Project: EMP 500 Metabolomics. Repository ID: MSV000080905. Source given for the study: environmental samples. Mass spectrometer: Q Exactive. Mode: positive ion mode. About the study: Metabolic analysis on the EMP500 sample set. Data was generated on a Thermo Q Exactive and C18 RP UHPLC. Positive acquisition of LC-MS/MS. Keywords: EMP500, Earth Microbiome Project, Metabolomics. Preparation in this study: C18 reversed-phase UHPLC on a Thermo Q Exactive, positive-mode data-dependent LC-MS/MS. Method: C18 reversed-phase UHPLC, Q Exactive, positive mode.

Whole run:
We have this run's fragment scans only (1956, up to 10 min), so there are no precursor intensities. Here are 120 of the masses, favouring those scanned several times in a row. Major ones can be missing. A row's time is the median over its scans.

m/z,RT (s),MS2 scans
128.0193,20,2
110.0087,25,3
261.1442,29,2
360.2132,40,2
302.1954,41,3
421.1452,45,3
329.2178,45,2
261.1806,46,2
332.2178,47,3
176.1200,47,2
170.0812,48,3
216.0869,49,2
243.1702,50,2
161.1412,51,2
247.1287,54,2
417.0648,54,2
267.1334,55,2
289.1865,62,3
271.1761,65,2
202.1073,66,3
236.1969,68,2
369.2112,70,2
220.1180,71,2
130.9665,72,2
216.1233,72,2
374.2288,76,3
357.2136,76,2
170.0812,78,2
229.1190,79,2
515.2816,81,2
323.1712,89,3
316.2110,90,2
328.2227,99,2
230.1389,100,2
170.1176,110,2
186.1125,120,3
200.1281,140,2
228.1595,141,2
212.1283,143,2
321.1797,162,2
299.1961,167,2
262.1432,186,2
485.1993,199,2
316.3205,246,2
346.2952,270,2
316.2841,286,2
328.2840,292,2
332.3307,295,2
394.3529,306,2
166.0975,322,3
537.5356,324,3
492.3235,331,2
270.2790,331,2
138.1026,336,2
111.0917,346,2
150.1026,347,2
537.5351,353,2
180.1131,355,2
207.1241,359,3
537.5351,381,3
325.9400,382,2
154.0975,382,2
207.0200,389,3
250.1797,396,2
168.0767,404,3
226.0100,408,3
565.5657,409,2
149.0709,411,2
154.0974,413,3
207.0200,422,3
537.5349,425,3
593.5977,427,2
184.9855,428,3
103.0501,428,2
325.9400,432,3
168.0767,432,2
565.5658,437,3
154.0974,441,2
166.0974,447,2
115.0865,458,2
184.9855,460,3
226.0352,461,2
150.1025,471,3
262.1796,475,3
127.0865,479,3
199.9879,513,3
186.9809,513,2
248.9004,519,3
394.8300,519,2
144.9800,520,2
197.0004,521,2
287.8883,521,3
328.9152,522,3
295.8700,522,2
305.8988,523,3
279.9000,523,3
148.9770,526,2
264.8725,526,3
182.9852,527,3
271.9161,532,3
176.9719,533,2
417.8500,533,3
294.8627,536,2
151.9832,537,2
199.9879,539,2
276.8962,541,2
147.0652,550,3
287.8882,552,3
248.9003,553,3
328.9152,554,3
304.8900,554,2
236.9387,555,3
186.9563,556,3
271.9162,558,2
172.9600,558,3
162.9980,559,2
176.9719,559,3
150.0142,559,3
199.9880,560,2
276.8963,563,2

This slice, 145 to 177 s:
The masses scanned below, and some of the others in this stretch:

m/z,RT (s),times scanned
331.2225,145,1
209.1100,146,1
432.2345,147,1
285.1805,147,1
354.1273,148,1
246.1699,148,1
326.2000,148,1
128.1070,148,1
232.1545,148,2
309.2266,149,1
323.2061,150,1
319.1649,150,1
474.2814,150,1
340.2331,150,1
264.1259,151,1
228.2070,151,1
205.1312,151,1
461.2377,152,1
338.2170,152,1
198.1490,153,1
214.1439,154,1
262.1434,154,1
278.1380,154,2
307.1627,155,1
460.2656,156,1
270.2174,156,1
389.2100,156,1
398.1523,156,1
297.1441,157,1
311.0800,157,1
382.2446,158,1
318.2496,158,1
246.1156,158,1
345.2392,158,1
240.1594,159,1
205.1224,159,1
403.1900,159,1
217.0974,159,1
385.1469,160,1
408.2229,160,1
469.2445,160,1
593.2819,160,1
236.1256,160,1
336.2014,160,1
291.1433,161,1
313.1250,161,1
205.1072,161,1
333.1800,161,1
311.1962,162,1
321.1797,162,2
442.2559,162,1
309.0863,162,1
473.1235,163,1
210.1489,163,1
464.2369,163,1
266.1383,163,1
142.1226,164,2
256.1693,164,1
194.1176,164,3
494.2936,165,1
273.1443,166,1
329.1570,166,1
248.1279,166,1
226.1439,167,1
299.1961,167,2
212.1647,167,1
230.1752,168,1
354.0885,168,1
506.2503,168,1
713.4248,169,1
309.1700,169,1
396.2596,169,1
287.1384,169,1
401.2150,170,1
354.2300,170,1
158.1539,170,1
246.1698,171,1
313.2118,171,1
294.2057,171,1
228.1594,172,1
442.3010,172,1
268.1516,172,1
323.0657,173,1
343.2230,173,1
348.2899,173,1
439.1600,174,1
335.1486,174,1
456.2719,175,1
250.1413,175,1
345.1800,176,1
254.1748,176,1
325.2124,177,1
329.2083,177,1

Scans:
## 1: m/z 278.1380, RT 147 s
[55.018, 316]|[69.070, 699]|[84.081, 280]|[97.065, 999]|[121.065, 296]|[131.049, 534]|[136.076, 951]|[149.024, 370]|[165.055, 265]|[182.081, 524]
Likely formula C15H19NO4 ([M+H]+, ion C15H20NO4+). Likely class: Carboxylic acids and derivatives.
Peak assignments: 182.081 C9H12NO3+ (loss of C6H8O); 165.055 C9H9O3+; 149.024 C8H5O3+; 136.076 C8H10NO+; 131.049 C9H7O+; 121.065 C8H9O+; 97.065 C6H9O+; 84.081 C5H10N+; 69.070 C5H9+; 55.018 C3H3O+
Ranked candidates for C15H19NO4 [M+H]+: CCCC=CC(=O)NC(Cc1ccc(O)cc1)C(=O)O (in silico) 10%; something else 90%

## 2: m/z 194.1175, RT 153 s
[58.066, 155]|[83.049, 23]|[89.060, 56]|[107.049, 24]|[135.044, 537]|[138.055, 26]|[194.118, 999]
The ion is C11H16NO2+.
Peak assignments: 194.118 precursor; 138.055 C7H8NO2+ (loss of C4H8); 135.044 C8H7O2+ (loss of C3H9N); 107.049 C7H7O+ (loss of C4H9NO); 83.049 C5H7O+; 58.066 C3H8N+
Ranked candidates for C11H16NO2 [M]+: (4-carboxyphenyl)methyl-trimethylazanium, C[N+](C)(C)Cc1ccc(C(=O)O)cc1 15%; something else 85%

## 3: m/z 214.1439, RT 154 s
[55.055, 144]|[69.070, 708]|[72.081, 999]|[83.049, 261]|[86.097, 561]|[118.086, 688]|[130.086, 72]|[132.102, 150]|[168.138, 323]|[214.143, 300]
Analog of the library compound (CCCCC(=O)NC(CCC)C(=O)O); mass difference +12.0000, +C. Formula C11H19NO3, [M+H]+. The formula is firmer than the structure.
Peak assignments: 214.143 precursor; 168.138 C10H18NO+ (loss of CH2O2); 130.086 C6H12NO2+ (loss of C5H8O); 118.086 C5H12NO2+ (loss of C6H8O); 86.097 C5H12N+; 83.049 C5H7O+; 72.081 C4H10N+; 69.070 C5H9+; 55.055 C4H7+

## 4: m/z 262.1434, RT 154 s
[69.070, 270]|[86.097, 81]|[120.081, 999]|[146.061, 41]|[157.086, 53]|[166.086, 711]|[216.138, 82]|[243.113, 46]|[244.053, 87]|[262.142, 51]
Likely formula C15H19NO3 ([M+H]+, ion C15H20NO3+).
Peak assignments: 262.142 precursor; 216.138 C14H18NO+ (loss of CH2O2); 166.086 C9H12NO2+ (loss of C6H8O); 157.086 C8H13O3+; 146.061 C9H8NO+; 120.081 C8H10N+; 86.097 C5H12N+; 69.070 C5H9+

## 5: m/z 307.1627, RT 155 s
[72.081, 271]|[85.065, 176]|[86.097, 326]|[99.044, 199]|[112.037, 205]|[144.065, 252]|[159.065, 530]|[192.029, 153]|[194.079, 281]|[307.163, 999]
Likely formula C14H24N2O4 ([M+Na]+, ion C14H24N2NaO4+). This scan alone may not settle the call.
Peak assignments: 307.163 precursor; 194.079 C8H13NNaO3+; 159.065 C7H11O4+; 144.065 C6H10NO3+; 112.037 C3H7NNaO2+; 99.044 C5H7O2+; 86.097 C5H12N+; 85.065 C5H9O+; 72.081 C4H10N+

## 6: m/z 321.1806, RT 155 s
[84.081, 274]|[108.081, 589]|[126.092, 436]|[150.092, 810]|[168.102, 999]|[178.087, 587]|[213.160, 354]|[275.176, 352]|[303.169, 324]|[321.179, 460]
Likely formula C17H24N2O4 ([M+H]+, ion C17H25N2O4+).
Peak assignments: 321.179 precursor; 303.169 C17H23N2O3+ (loss of H2O); 275.176 C16H23N2O2+ (loss of CH2O2); 213.160 C11H21N2O2+; 178.087 C10H12NO2+; 168.102 C9H14NO2+; 150.092 C9H12NO+; 126.092 C7H12NO+; 108.081 C7H10N+; 84.081 C5H10N+

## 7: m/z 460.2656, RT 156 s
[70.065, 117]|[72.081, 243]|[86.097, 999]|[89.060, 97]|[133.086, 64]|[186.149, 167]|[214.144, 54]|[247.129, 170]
Fragments with one fitting formula: 89.060 C4H9O2+, 86.097 C5H12N+, 72.081 C4H10N+, 70.065 C4H8N+. Formula candidates: C21H38N3O8+ 0.24.

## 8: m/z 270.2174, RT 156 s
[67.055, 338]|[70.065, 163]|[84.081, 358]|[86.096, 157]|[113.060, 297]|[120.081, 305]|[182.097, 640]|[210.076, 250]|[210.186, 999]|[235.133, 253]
Likely formula C14H27N3O2 ([M+H]+, ion C14H28N3O2+). This scan alone may not settle the call.
Peak assignments: 210.186 C13H24NO+ (loss of CH4N2O); 120.081 C8H10N+; 113.060 C6H9O2+; 86.096 C5H12N+; 84.081 C5H10N+; 70.065 C4H8N+; 67.055 C5H7+

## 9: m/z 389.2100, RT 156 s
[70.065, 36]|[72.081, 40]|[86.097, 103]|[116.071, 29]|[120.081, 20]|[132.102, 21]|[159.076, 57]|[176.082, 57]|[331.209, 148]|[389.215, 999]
Fragments with one fitting formula: 159.076 C6H11N2O3+, 132.102 C6H14NO2+, 120.081 C8H10N+, 116.071 C5H10NO2+, 86.097 C5H12N+, 72.081 C4H10N+, 70.065 C4H8N+.

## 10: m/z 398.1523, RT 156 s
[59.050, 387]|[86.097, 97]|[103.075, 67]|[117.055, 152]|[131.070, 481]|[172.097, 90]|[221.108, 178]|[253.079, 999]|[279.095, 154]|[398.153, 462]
[M+H]+ of C21H23N3O3S; a weak lead is O=C(O)COCCN1CCN(C2=Nc3ccccc3Sc3ccccc32)CC1 or something close to it. Likely class: Benzothiazepines.
Peak assignments: 398.153 precursor; 279.095 C17H15N2S+; 253.079 C15H13N2S+; 221.108 C15H13N2+; 172.097 C8H14NO3+; 131.070 C6H11O3+; 117.055 C5H9O3+; 103.075 C5H11O2+; 86.097 C5H12N+; 59.050 C3H7O+
Ranked candidates for C21H23N3O3S [M+H]+: O=C(O)COCCN1CCN(C2=Nc3ccccc3Sc3ccccc32)CC1 39%; something else 61%

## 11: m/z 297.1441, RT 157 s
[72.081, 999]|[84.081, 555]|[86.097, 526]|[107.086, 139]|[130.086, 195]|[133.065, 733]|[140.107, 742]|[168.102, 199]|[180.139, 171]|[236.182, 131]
Tentative composition C14H21N2O5+.
Peak assignments: 180.139 C11H18NO+; 168.102 C9H14NO2+; 140.107 C8H14NO+; 133.065 C9H9O+; 130.086 C6H12NO2+; 107.086 C8H11+; 86.097 C5H12N+; 84.081 C5H10N+; 72.081 C4H10N+

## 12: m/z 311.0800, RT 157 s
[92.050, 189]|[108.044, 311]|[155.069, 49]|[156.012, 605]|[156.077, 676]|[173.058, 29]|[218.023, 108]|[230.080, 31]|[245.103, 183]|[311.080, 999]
[M+H]+ of Sulfadimethoxine (C12H14N4O4S); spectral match. COc1cc(NS(=O)(=O)c2ccc(N)cc2)nc(OC)n1 Alternative with the same formula: Sulfadoxine (COc1ncnc(NS(=O)(=O)c2ccc(N)cc2)c1OC). Belongs to Benzene and substituted derivatives.
Peak assignments: 311.080 precursor; 245.103 C12H13N4O2+ (loss of H2O2S); 218.023 C6H8N3O4S+ (loss of C6H7N); 156.077 C6H10N3O2+; 156.012 C6H6NO2S+; 108.044 C6H6NO+; 92.050 C6H6N+

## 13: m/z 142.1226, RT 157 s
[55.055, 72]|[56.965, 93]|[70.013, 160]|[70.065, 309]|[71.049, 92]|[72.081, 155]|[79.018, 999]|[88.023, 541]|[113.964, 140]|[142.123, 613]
Tentative composition C8H16NO+. Another ion of the same compound would help confirm this. Much of the strong signal is not assigned to this ion.

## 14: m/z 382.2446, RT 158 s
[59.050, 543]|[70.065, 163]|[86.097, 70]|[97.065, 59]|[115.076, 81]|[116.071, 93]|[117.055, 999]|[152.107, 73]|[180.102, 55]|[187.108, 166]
Likely formula C17H32O8 ([M+NH4]+, ion C17H36NO8+).
Peak assignments: 180.102 C10H14NO2+; 152.107 C9H14NO+; 117.055 C5H9O3+; 115.076 C6H11O2+; 97.065 C6H9O+; 59.050 C3H7O+

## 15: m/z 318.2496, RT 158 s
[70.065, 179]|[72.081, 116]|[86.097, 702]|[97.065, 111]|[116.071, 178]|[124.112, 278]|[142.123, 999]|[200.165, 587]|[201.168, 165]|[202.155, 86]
Fragments with one fitting formula: 116.071 C5H10NO2+, 97.065 C6H9O+, 86.097 C5H12N+, 72.081 C4H10N+, 70.065 C4H8N+.

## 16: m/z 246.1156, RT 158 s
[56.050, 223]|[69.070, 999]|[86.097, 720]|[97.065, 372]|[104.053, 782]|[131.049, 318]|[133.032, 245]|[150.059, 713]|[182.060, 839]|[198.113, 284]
Likely formula C11H19NO3S ([M+H]+, ion C11H20NO3S+). Likely class: Carboxylic acids and derivatives.
Peak assignments: 198.113 C10H16NO3+ (loss of CH4S); 150.059 C5H12NO2S+ (loss of C6H8O); 133.032 C5H9O2S+; 131.049 C9H7O+; 104.053 C4H10NS+; 97.065 C6H9O+; 86.097 C5H12N+; 69.070 C5H9+; 56.050 C3H6N+
Ranked candidates for C11H19NO3S [M+H]+: CCCC=CC(=O)NC(CCSC)C(=O)O (in silico) 16%; something else 84%

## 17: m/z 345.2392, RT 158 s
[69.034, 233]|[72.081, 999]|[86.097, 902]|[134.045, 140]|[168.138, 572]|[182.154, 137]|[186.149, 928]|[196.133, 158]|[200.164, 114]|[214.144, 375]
Likely formula C17H32N2O5 ([M+H]+, ion C17H33N2O5+). Likely class: Carboxylic acids and derivatives.
Peak assignments: 214.144 C11H20NO3+; 200.164 C11H22NO2+; 196.133 C11H18NO2+; 186.149 C10H20NO2+; 182.154 C11H20NO+; 168.138 C10H18NO+; 134.045 C4H8NO4+; 86.097 C5H12N+; 72.081 C4H10N+; 69.034 C4H5O+

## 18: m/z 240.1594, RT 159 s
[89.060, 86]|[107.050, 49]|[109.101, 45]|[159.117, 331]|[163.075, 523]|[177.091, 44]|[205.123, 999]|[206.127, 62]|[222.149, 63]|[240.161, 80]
The ion is C13H22NO3+. Likely class: Phenylpropanoic acids.
Peak assignments: 240.161 precursor; 222.149 C13H20NO2+ (loss of H2O); 205.123 C13H17O2+ (loss of H2O + NH3); 177.091 C11H13O2+; 163.075 C10H11O2+; 159.117 C12H15+; 109.101 C8H13+; 107.050 C7H7O+

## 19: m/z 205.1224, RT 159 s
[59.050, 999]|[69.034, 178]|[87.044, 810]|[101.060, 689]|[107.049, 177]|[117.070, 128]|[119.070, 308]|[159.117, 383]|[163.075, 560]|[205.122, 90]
Likely formula C13H16O2 ([M+H]+, ion C13H17O2+).
Peak assignments: 205.122 precursor; 163.075 C10H11O2+ (loss of C3H6); 159.117 C12H15+ (loss of CH2O2); 117.070 C9H9+ (loss of C4H8O2); 107.049 C7H7O+ (loss of C6H10O); 101.060 C5H9O2+; 87.044 C4H7O2+; 69.034 C4H5O+; 59.050 C3H7O+
Ranked candidates for C13H18O3 [M+H-H2O]+: 2-Hydroxyibuprofen, CC(C(=O)O)c1ccc(CC(C)(C)O)cc1 10%; something else 90%

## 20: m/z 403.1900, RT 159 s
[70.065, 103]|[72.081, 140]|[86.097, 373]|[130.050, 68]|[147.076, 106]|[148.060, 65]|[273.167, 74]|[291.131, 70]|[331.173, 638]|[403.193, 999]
Fragments with one fitting formula: 147.076 C5H11N2O3+, 130.050 C5H8NO3+, 86.097 C5H12N+, 72.081 C4H10N+, 70.065 C4H8N+.

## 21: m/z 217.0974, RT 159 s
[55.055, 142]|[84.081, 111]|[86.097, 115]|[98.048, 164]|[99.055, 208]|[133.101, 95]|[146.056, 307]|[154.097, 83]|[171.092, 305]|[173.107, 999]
Likely formula C12H12N2O2 ([M+H]+, ion C12H13N2O2+).
Peak assignments: 173.107 C11H13N2+ (loss of CO2); 171.092 C11H11N2+ (loss of CH2O2); 133.101 C10H13+ (loss of C2N2O2); 99.055 C4H7N2O+; 55.055 C4H7+

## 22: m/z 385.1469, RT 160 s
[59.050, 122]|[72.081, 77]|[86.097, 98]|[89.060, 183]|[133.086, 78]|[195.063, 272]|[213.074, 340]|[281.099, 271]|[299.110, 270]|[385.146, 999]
Fragments with one fitting formula: 133.086 C6H13O3+, 89.060 C4H9O2+, 86.097 C5H12N+, 72.081 C4H10N+, 59.050 C3H7O+.

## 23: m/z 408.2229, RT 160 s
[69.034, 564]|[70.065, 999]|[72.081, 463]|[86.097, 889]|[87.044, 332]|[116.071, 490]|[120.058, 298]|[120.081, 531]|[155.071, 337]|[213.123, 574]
The ion is C18H34NO9+. Likely class: Carboxylic acids and derivatives. This scan alone may not settle the call.
Peak assignments: 155.071 C8H11O3+; 120.058 C8H8O+•; 87.044 C4H7O2+; 69.034 C4H5O+

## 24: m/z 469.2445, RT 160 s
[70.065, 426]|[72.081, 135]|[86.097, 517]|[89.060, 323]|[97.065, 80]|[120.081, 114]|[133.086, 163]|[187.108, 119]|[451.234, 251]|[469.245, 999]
Neutral losses: H2O to 451.234. Formula candidates: C25H33N4O5+ 0.54. If right, neutral C25H32N4O5, [M+H]+. Assuming C25H33N4O5+: fragments: 451.234 C25H31N4O4+, 187.108 C8H15N2O3+, 120.081 C8H10N+, 97.065 C6H9O+, 86.097 C5H12N+, 72.081 C4H10N+, 70.065 C4H8N+.

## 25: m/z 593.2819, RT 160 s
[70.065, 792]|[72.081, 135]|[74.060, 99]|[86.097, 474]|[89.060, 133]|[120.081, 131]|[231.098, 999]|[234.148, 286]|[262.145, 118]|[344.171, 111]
Fragments with one fitting formula: 120.081 C8H10N+, 89.060 C4H9O2+, 86.097 C5H12N+, 74.060 C3H8NO+, 72.081 C4H10N+, 70.065 C4H8N+.

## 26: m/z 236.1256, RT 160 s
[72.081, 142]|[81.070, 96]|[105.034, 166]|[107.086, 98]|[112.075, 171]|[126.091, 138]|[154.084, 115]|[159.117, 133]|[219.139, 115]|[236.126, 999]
Tentative composition C11H19NNaO3+. Another ion of the same compound would help confirm this.
Peak assignments: 236.126 precursor; 154.084 C6H13NNaO2+ (loss of C5H6O); 126.091 C7H12NO+; 112.075 C6H10NO+; 107.086 C8H11+; 105.034 C7H5O+; 81.070 C6H9+; 72.081 C4H10N+

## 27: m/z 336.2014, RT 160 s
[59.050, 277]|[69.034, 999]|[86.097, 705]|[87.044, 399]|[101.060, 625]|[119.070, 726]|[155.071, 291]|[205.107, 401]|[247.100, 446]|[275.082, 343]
Tentative composition C15H30NO7+.
Peak assignments: 205.107 C9H17O5+; 155.071 C8H11O3+; 119.070 C5H11O3+; 101.060 C5H9O2+; 87.044 C4H7O2+; 86.097 C5H12N+; 69.034 C4H5O+; 59.050 C3H7O+

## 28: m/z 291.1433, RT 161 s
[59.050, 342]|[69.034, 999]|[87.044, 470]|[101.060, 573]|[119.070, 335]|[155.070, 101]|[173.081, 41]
Tentatively COC(=O)CC(C)OC(=O)CC(C)OC(=O)CC(C)O (C13H22O7, [M+H]+). Likely class: Carboxylic acids and derivatives.
Peak assignments: 173.081 C8H13O4+; 155.070 C8H11O3+; 119.070 C5H11O3+; 101.060 C5H9O2+; 87.044 C4H7O2+; 69.034 C4H5O+; 59.050 C3H7O+
Ranked candidates for C13H22O7 [M+H]+: COC(=O)CC(C)OC(=O)CC(C)OC(=O)CC(C)O 54%; 3-[3-(4-hydroxybutanoyloxy)pentanoyloxy]butanoic acid, CCC(CC(=O)OC(C)CC(=O)O)OC(=O)CCCO 4%; something else 42%

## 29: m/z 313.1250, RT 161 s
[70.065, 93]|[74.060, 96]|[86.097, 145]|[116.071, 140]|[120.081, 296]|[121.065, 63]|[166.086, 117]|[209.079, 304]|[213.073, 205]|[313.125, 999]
Elutes with scan 28, and the two masses fit one molecule, C13H22O7, as [M+H]+ there and [M+Na]+ here. Going by this scan only: Fragments with one fitting formula: 116.071 C5H10NO2+, 86.097 C5H12N+, 74.060 C3H8NO+, 70.065 C4H8N+.

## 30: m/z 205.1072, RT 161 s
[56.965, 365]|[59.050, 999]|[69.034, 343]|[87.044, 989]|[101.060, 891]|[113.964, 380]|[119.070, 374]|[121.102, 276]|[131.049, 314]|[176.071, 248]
Neutral losses: C6H10O4 to 59.050. Fragments with one fitting formula: 119.070 C5H11O3+, 101.060 C5H9O2+, 87.044 C4H7O2+, 69.034 C4H5O+, 59.050 C3H7O+.

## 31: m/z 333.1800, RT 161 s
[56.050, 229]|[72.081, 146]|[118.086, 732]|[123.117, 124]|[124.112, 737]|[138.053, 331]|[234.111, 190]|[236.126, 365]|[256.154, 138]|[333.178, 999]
Likely formula C16H26N2O4 ([M+Na]+, ion C16H26N2NaO4+).
Peak assignments: 333.178 precursor; 256.154 C13H22NO4+ (loss of C3H4NNa); 236.126 C11H19NNaO3+ (loss of C5H7NO); 234.111 C11H17NNaO3+ (loss of C5H9NO); 138.053 C5H9NNaO2+; 124.112 C8H14N+; 123.117 C9H15+; 118.086 C5H12NO2+; 72.081 C4H10N+; 56.050 C3H6N+

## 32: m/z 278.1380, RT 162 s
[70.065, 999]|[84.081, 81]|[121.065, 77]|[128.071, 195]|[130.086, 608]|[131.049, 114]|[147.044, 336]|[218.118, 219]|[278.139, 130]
Likely formula C15H19NO4 ([M+H]+, ion C15H20NO4+). Likely class: Carboxylic acids and derivatives.
Peak assignments: 278.139 precursor; 218.118 C13H16NO2+ (loss of C2H4O2); 147.044 C9H7O2+; 131.049 C9H7O+; 130.086 C6H12NO2+; 128.071 C6H10NO2+; 121.065 C8H9O+; 84.081 C5H10N+; 70.065 C4H8N+
Ranked candidates for C15H19NO4 [M+H]+: COC(=O)C1CCCN1C(=O)C(O)Cc1ccccc1 (in silico) 21%; something else 79%

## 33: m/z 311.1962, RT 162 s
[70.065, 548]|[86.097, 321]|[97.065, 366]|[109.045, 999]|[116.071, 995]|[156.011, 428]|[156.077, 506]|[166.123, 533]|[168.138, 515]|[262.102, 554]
Likely formula C16H26N2O4 ([M+H]+, ion C16H27N2O4+). Likely class: Carboxylic acids and derivatives.
Peak assignments: 168.138 C10H18NO+; 166.123 C10H16NO+; 116.071 C5H10NO2+; 97.065 C6H9O+; 86.097 C5H12N+; 70.065 C4H8N+
Ranked candidates for C16H26N2O4 [M+H]+: CCCC=CC(=O)NC(C(=O)N1CCCC1C(=O)O)C(C)C (in silico) 11%; something else 89%

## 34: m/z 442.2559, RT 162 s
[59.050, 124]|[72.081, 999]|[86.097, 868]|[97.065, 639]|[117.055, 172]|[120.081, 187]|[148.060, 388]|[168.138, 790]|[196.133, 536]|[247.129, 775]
Likely formula C21H35N3O7 ([M+H]+, ion C21H36N3O7+).
Peak assignments: 247.129 C10H19N2O5+; 196.133 C11H18NO2+; 168.138 C10H18NO+; 148.060 C5H10NO4+; 120.081 C8H10N+; 117.055 C5H9O3+; 97.065 C6H9O+; 86.097 C5H12N+; 72.081 C4H10N+; 59.050 C3H7O+

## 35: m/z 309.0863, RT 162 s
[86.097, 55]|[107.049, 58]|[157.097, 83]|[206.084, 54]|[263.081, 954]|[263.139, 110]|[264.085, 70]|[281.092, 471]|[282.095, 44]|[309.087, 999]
Likely Flazin, O=C(O)c1cc2c([nH]c3ccccc32)c(-c2ccc(CO)o2)n1 (C17H12N2O4, [M+H]+).
Peak assignments: 309.087 precursor; 281.092 C16H13N2O3+ (loss of CO); 263.081 C16H11N2O2+ (loss of CH2O2); 107.049 C7H7O+
Ranked candidates for C17H12N2O4 [M+H]+: Flazin, O=C(O)c1cc2c([nH]c3ccccc32)c(-c2ccc(CO)o2)n1 73%; something else 27%

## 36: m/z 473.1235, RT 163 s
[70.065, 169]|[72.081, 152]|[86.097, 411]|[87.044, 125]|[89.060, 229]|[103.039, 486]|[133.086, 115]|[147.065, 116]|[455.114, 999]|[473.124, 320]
Neutral losses: H2O to 455.114. Fragments with one fitting formula: 133.086 C6H13O3+, 103.039 C4H7O3+, 89.060 C4H9O2+, 87.044 C4H7O2+, 86.097 C5H12N+, 72.081 C4H10N+, 70.065 C4H8N+. Formula candidates: C19H25N2O10S+ 0.25.

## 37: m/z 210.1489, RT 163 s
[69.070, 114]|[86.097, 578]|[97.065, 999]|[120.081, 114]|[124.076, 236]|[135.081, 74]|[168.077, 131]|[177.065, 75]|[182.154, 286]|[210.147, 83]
The ion is C12H20NO2+. Likely class: Carboxylic acids and derivatives.
Peak assignments: 210.147 precursor; 182.154 C11H20NO+ (loss of CO); 135.081 C9H11O+ (loss of C3H9NO); 124.076 C7H10NO+ (loss of C5H10O); 120.081 C8H10N+ (loss of C4H10O2); 97.065 C6H9O+; 86.097 C5H12N+; 69.070 C5H9+

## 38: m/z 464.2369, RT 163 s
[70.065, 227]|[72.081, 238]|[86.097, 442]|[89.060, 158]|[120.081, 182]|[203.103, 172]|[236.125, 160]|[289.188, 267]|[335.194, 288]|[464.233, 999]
Comes out with scan 34, and together they fit one molecule, C21H35N3O7, as [M+H]+ there and [M+Na]+ here. Without that clue: Neutral losses: C5H7NO3 to 335.194. Fragments with one fitting formula: 120.081 C8H10N+, 89.060 C4H9O2+, 86.097 C5H12N+, 72.081 C4H10N+, 70.065 C4H8N+.

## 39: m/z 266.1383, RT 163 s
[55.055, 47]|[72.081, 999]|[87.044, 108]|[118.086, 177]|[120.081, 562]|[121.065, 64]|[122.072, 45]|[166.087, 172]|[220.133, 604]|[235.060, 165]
The ion is C14H20NO4+. Likely class: Carboxylic acids and derivatives.
Peak assignments: 220.133 C13H18NO2+ (loss of CH2O2); 166.087 C9H12NO2+; 121.065 C8H9O+; 120.081 C8H10N+; 118.086 C5H12NO2+; 87.044 C4H7O2+; 72.081 C4H10N+; 55.055 C4H7+

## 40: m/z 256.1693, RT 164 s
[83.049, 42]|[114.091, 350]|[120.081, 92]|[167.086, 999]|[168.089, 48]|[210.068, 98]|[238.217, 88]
The ion is C17H22NO+. Likely class: Benzene and substituted derivatives.
Peak assignments: 167.086 C13H11+ (loss of C4H11NO); 120.081 C8H10N+; 114.091 C6H12NO+; 83.049 C5H7O+

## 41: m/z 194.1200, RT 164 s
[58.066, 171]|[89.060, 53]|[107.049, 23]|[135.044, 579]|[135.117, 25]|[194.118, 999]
Likely formula C11H15NO2 ([M+H]+, ion C11H16NO2+).
Peak assignments: 194.118 precursor; 135.117 C10H15+ (loss of CHNO2); 135.044 C8H7O2+ (loss of C3H9N); 107.049 C7H7O+ (loss of C4H9NO); 58.066 C3H8N+
Ranked candidates for C11H15NO2 [M+H]+: Butyl 4-aminobenzoate, CCCCOC(=O)c1ccc(N)cc1 20%; pentyl pyridine-4-carboxylate, CCCCCOC(=O)c1ccncc1 4%; something else 76%

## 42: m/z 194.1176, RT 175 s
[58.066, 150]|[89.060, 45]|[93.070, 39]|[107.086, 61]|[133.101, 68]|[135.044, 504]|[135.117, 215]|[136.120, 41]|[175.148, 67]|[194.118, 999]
The ion is C11H16NO2+.
Peak assignments: 194.118 precursor; 135.117 C10H15+ (loss of CHNO2); 135.044 C8H7O2+ (loss of C3H9N); 133.101 C10H13+ (loss of CH3NO2); 107.086 C8H11+ (loss of C3H5NO2); 93.070 C7H9+; 58.066 C3H8N+

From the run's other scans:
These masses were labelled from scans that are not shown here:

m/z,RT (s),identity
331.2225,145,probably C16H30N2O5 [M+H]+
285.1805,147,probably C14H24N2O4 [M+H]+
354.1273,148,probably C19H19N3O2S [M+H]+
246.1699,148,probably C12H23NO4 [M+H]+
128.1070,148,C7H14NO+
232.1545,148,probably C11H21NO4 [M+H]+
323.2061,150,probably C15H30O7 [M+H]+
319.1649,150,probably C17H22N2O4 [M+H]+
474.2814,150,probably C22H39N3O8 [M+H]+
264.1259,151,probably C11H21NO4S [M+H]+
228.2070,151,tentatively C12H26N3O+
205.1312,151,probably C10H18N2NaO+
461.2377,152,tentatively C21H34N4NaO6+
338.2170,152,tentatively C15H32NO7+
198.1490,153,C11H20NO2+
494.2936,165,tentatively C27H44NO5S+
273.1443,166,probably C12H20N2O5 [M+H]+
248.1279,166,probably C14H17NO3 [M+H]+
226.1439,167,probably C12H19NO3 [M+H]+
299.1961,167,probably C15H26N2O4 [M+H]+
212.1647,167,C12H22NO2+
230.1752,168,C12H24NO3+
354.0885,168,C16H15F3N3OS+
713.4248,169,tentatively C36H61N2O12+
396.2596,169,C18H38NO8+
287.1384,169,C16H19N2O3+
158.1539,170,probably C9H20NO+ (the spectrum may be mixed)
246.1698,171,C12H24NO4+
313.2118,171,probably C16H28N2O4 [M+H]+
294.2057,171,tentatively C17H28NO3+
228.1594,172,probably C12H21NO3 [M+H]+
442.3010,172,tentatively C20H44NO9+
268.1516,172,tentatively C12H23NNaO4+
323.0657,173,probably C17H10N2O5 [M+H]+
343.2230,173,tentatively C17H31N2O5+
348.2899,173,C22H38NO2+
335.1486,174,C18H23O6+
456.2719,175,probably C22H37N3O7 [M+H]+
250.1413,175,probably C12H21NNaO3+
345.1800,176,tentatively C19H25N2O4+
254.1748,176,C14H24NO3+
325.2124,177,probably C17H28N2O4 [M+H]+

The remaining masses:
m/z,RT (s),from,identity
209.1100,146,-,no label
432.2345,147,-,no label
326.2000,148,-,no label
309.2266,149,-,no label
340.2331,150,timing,probably [M+NH4]+ of the molecule that gives 323.2061 (C15H30O7)
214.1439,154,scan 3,probably C11H19NO3 [M+H]+
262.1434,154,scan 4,probably C15H19NO3 [M+H]+
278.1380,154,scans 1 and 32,probably C15H19NO4 [M+H]+
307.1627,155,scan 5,probably C14H24N2O4 [M+Na]+
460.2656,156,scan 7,no label
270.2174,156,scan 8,probably C14H27N3O2 [M+H]+
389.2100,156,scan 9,no label
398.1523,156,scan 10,"tentatively O=C(O)COCCN1CCN(C2=Nc3ccccc3Sc3ccccc32)CC1 or an isomer, C21H23N3O3S [M+H]+"
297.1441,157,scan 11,tentatively C14H21N2O5+
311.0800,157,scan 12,"putatively Sulfadimethoxine or an isomer, C12H14N4O4S [M+H]+, often an added standard"
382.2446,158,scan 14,probably C17H32O8 [M+NH4]+
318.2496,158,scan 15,no label
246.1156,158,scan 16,probably C11H19NO3S [M+H]+
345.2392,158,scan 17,probably C17H32N2O5 [M+H]+
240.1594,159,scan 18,C13H22NO3+
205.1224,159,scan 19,probably C13H16O2 [M+H]+
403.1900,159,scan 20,no label
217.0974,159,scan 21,probably C12H12N2O2 [M+H]+
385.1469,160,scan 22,no label
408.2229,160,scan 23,probably C18H34NO9+
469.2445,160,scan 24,no label
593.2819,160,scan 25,no label
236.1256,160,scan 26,tentatively C11H19NNaO3+
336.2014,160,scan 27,tentatively C15H30NO7+
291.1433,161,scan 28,"tentatively COC(=O)CC(C)OC(=O)CC(C)OC(=O)CC(C)O, C13H22O7 [M+H]+"
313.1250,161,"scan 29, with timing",probably [M+Na]+ of the molecule that gives 291.1433 (tentatively COC(=O)CC(C)OC(=O)CC(C)OC(=O)CC(C)O)
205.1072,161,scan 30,no label
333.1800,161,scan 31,probably C16H26N2O4 [M+Na]+
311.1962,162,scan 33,probably C16H26N2O4 [M+H]+
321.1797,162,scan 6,probably C17H24N2O4 [M+H]+
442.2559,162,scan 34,probably C21H35N3O7 [M+H]+
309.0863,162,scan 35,"likely Flazin, C17H12N2O4 [M+H]+"
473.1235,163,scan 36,no label
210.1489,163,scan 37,C12H20NO2+
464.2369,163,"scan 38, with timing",probably [M+Na]+ of the molecule that gives 442.2559 (C21H35N3O7)
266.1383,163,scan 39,C14H20NO4+
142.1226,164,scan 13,tentatively C8H16NO+ (the spectrum may be mixed)
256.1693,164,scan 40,C17H22NO+
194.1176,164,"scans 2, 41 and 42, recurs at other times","probably C11H15NO2 [M+H]+ (perhaps background, or a peak's tail)"
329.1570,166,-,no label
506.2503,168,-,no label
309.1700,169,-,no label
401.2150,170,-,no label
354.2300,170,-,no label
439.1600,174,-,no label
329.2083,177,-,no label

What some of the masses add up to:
- At 150 s, 2 masses probably come from one molecule, C15H30O7: 323.2061 [M+H]+ and 340.2331 [M+NH4]+.
- At 161 s, 2 masses probably come from one molecule, tentatively COC(=O)CC(C)OC(=O)CC(C)OC(=O)CC(C)O (C13H22O7): 291.1433 [M+H]+ and 313.1250 [M+Na]+.
- At 162 s, 2 masses probably come from one molecule, C21H35N3O7: 442.2559 [M+H]+ and 464.2369 [M+Na]+.